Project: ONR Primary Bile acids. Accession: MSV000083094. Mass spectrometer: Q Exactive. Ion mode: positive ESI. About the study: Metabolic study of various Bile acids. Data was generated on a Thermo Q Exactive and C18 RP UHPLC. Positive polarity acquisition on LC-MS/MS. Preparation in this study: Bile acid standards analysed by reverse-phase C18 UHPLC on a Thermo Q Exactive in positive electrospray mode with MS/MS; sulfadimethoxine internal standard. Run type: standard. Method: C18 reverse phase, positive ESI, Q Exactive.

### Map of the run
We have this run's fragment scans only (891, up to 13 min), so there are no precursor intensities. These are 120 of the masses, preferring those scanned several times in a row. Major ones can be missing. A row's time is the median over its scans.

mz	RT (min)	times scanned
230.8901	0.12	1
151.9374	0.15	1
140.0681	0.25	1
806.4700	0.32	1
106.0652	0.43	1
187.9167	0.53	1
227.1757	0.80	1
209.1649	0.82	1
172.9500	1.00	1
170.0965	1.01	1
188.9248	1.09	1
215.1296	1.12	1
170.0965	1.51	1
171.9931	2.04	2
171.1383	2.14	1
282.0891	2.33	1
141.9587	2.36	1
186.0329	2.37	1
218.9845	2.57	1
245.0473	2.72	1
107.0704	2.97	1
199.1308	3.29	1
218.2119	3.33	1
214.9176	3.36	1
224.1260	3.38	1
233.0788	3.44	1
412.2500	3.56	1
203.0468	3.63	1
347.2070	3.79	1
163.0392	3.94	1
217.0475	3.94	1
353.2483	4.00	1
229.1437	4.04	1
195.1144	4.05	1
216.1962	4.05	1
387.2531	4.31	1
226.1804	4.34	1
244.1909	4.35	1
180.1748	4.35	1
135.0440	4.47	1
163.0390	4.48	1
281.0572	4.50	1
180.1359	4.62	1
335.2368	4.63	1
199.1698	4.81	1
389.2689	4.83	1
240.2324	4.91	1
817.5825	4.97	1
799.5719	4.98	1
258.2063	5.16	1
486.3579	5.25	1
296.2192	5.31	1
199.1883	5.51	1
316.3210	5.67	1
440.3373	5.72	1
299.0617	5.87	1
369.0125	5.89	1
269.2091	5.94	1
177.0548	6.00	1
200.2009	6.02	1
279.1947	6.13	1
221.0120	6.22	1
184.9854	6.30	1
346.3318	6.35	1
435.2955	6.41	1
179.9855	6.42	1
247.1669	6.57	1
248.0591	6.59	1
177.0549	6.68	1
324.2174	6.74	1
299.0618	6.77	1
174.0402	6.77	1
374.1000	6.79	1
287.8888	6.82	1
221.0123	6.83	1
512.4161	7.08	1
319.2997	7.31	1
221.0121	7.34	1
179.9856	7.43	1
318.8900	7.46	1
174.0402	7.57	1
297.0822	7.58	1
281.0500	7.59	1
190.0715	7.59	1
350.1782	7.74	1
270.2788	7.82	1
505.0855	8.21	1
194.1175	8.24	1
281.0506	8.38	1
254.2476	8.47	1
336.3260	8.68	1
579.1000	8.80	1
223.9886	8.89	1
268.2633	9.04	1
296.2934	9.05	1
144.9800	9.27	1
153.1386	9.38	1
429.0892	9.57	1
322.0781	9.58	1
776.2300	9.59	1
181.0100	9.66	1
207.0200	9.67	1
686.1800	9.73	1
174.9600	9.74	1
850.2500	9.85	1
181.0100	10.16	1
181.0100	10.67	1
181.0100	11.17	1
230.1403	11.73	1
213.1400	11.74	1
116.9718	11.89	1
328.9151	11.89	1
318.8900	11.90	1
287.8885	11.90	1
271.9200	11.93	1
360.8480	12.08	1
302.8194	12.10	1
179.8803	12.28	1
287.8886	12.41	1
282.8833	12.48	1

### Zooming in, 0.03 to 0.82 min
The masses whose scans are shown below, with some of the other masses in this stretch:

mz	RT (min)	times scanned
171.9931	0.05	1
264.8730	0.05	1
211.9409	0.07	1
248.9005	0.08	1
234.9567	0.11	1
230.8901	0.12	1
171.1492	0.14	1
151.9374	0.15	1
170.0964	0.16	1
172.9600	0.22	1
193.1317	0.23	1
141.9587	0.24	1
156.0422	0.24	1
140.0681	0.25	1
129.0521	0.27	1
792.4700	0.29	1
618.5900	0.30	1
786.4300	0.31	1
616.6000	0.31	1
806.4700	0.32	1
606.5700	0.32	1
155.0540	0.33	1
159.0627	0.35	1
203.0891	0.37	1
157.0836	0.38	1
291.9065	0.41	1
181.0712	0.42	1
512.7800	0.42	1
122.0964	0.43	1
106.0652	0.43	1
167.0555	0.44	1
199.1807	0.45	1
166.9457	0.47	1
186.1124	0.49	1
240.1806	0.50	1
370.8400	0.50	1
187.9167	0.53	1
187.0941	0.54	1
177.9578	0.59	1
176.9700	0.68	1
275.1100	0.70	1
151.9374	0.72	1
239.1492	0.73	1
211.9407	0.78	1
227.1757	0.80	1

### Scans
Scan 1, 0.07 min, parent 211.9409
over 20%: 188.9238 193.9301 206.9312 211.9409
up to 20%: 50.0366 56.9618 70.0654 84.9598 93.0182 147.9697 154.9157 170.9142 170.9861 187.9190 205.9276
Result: Reads as inorganic or metal-containing ion. (p = 0.80)

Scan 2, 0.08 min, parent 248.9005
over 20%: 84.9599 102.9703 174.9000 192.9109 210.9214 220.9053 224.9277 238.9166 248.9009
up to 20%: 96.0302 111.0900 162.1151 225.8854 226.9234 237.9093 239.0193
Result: Reads as inorganic or metal-containing ion. (p = 0.80)

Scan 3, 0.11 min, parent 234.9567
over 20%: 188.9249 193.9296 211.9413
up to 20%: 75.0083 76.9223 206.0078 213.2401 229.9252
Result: Reads as inorganic or metal-containing ion. (p = 0.80)

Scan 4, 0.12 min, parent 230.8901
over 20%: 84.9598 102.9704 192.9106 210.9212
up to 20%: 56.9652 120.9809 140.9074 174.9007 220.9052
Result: Reads as inorganic or metal-containing ion. (p = 0.80)

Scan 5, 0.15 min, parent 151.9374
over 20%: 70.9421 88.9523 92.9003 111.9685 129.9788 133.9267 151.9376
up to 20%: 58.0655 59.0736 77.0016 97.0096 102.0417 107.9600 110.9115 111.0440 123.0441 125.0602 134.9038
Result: Reads as inorganic or metal-containing ion. (p = 0.80)

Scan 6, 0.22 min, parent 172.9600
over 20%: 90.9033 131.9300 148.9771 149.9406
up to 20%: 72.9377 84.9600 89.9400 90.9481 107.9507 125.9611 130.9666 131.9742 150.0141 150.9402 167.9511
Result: Reads as inorganic or metal-containing ion. (p = 0.80)

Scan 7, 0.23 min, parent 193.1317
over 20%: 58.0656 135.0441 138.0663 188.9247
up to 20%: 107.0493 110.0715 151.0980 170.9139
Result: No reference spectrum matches. No formula scored well.

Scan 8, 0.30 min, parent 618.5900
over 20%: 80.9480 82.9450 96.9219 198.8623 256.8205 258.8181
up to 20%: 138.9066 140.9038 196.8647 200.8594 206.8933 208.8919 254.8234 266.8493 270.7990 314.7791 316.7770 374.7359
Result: Reads as inorganic or metal-containing ion. (p = 0.65)

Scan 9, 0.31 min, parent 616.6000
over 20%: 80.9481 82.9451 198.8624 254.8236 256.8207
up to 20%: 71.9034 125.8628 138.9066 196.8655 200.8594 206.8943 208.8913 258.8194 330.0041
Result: Reads as inorganic or metal-containing ion. (p = 0.80)

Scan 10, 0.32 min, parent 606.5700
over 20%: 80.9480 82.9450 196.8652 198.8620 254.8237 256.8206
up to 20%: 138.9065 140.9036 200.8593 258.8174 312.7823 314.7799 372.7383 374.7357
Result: Reads as inorganic or metal-containing ion. (p = 0.80)

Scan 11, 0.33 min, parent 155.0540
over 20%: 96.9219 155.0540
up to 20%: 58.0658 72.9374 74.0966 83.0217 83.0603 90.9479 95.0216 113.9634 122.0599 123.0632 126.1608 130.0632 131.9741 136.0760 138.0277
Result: Reads as inorganic or metal-containing ion. A better scan would help confirm this. (p = 0.78)

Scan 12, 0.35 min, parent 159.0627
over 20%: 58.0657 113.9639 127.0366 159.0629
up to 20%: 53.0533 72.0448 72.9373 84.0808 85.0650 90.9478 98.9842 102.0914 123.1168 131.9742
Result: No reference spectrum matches. No formula scored well. Precursor loses CH4O to 127.0366.

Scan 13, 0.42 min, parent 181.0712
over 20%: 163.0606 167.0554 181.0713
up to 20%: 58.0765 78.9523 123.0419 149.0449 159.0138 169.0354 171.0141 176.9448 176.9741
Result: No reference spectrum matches. No formula scored well. Precursor loses H2O to 163.0606, CH4O to 149.0449.

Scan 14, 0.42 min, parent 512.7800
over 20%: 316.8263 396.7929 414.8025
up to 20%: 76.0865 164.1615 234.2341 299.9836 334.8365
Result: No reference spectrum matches. No formula scored well. Precursor loses H3PO4 to 414.8025.

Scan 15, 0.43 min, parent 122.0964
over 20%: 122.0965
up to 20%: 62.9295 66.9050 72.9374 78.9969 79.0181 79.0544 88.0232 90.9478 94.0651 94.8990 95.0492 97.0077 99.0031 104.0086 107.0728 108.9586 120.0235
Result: Tentative composition C8H12N+. This spectrum alone may not be enough to confirm it.

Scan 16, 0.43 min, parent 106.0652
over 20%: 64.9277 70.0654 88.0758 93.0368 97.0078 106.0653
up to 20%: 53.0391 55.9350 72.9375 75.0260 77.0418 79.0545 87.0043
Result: Tentative composition C7H8N+. This spectrum alone may not be enough to confirm it. Some main peaks are unassigned, so the spectrum may be mixed.

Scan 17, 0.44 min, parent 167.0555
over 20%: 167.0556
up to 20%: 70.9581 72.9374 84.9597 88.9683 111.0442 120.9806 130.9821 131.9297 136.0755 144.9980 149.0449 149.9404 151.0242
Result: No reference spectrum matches. No formula scored well. Precursor loses H2O to 149.0449.

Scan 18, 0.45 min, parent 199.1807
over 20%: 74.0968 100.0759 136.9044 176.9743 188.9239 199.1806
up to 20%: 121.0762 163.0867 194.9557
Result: C11H23N2O+; most likely C11H22N2O as [M+H]+. No structure assigned. A better scan would help confirm this. (p = 0.89).
Assigned peaks: 199.1806 C11H23N2O+ (precursor); 100.0759 C5H10NO+ (C6H13N lost); 74.0968 C4H12N+
Candidates for C11H22N2O [M+H]+, with the chance of each: 19% 3-cyclohexyl-1,1-diethylurea, CCN(CC)C(=O)NC1CCCCC1; 81% none of these

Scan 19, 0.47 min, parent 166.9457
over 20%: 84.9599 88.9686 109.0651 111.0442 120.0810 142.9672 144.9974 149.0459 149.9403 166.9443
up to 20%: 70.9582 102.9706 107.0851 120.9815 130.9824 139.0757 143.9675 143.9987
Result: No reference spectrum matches. No formula scored well.

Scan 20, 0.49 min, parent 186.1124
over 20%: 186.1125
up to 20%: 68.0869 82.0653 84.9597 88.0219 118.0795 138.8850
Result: C9H16NO3+; most likely C9H15NO3 as [M+H]+. No structure assigned.

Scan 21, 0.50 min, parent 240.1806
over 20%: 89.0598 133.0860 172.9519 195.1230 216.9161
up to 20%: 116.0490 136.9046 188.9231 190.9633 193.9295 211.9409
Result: Tentative composition C10H26NO5+. This spectrum alone may not be enough to confirm it. (p = 0.82).
Assigned peaks: 195.1230 C8H19O5+ (C2H7N lost); 89.0598 C4H9O2+
Candidates for C10H22O5 [M+NH4]+, with the chance of each: 36% 3,6,9,12-Tetraoxatetradecan-1-ol, CCOCCOCCOCCOCCO; 64% none of these

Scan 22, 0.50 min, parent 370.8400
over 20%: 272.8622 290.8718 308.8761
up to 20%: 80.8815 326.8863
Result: Reads as inorganic or metal-containing ion. (p = 0.65)

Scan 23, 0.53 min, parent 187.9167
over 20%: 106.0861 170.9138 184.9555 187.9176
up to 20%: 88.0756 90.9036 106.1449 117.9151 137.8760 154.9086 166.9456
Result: Reads as inorganic or metal-containing ion. (p = 0.65)

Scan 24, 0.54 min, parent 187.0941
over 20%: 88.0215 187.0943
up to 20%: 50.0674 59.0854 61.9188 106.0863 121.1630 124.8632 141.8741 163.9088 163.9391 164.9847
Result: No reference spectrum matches. No formula scored well.

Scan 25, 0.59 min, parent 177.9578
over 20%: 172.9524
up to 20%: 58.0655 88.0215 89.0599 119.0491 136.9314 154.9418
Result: Reads as inorganic or metal-containing ion. (p = 0.80)

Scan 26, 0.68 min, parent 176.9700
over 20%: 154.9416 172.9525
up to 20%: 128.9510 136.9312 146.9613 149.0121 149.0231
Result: Reads as inorganic or metal-containing ion. (p = 0.80)

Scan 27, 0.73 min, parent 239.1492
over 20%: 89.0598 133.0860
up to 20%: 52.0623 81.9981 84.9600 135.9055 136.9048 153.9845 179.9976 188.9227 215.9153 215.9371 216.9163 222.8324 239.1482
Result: [M+H]+ of C10H22O6, probably pentaethylene glycol, OCCOCCOCCOCCOCCO. (p = 0.71).
Assigned peaks: 239.1482 C10H23O6+ (precursor); 133.0860 C6H13O3+ from *CCOCCOCCO; 89.0598 C4H9O2+ from *CCOCCO
Candidates for C10H22O6 [M+H]+, with the chance of each: 71% pentaethylene glycol, OCCOCCOCCOCCOCCO; 29% none of these

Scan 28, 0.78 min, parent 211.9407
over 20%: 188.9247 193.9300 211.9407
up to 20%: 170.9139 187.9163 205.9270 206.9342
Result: Reads as inorganic or metal-containing ion. (p = 0.80)

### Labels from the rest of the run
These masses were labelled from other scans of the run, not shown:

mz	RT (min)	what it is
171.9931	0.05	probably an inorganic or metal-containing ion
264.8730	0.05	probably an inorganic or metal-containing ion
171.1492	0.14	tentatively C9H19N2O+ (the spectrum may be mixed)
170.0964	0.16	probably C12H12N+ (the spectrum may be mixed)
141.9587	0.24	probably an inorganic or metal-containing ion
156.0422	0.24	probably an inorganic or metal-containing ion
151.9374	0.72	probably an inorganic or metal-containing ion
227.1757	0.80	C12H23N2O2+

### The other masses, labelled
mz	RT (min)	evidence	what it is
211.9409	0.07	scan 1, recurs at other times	probably an inorganic or metal-containing ion (perhaps background, or a peak's tail)
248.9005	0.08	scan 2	probably an inorganic or metal-containing ion
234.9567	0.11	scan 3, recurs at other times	probably an inorganic or metal-containing ion (perhaps background, or a peak's tail)
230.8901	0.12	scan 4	probably an inorganic or metal-containing ion
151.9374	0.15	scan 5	probably an inorganic or metal-containing ion
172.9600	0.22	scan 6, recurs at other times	probably an inorganic or metal-containing ion (perhaps background, or a peak's tail)
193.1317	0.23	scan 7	unknown
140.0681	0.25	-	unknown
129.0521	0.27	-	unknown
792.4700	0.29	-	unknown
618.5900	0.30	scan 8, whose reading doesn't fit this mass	unknown
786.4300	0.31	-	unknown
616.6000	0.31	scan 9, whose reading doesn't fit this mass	unknown
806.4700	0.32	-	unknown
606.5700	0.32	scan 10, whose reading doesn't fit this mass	unknown
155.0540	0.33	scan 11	probably an inorganic or metal-containing ion
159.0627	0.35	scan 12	unknown
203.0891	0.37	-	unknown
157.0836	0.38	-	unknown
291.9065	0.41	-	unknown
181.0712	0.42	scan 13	unknown
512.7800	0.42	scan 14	unknown
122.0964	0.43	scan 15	tentatively C8H12N+
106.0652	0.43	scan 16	tentatively C7H8N+ (the spectrum may be mixed)
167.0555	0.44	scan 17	unknown
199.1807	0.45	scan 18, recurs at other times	probably C11H22N2O [M+H]+ (perhaps background, or a peak's tail)
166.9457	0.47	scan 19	unknown
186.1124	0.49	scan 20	probably C9H15NO3 [M+H]+
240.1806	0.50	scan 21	tentatively C10H26NO5+
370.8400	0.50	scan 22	probably an inorganic or metal-containing ion
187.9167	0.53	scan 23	probably an inorganic or metal-containing ion
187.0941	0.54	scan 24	unknown
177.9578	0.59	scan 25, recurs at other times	probably an inorganic or metal-containing ion (perhaps background, or a peak's tail)
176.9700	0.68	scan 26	probably an inorganic or metal-containing ion
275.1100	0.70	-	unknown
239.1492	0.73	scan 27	likely pentaethylene glycol, C10H22O6 [M+H]+, usually a lab contaminant
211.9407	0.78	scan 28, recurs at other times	probably an inorganic or metal-containing ion (perhaps background, or a peak's tail)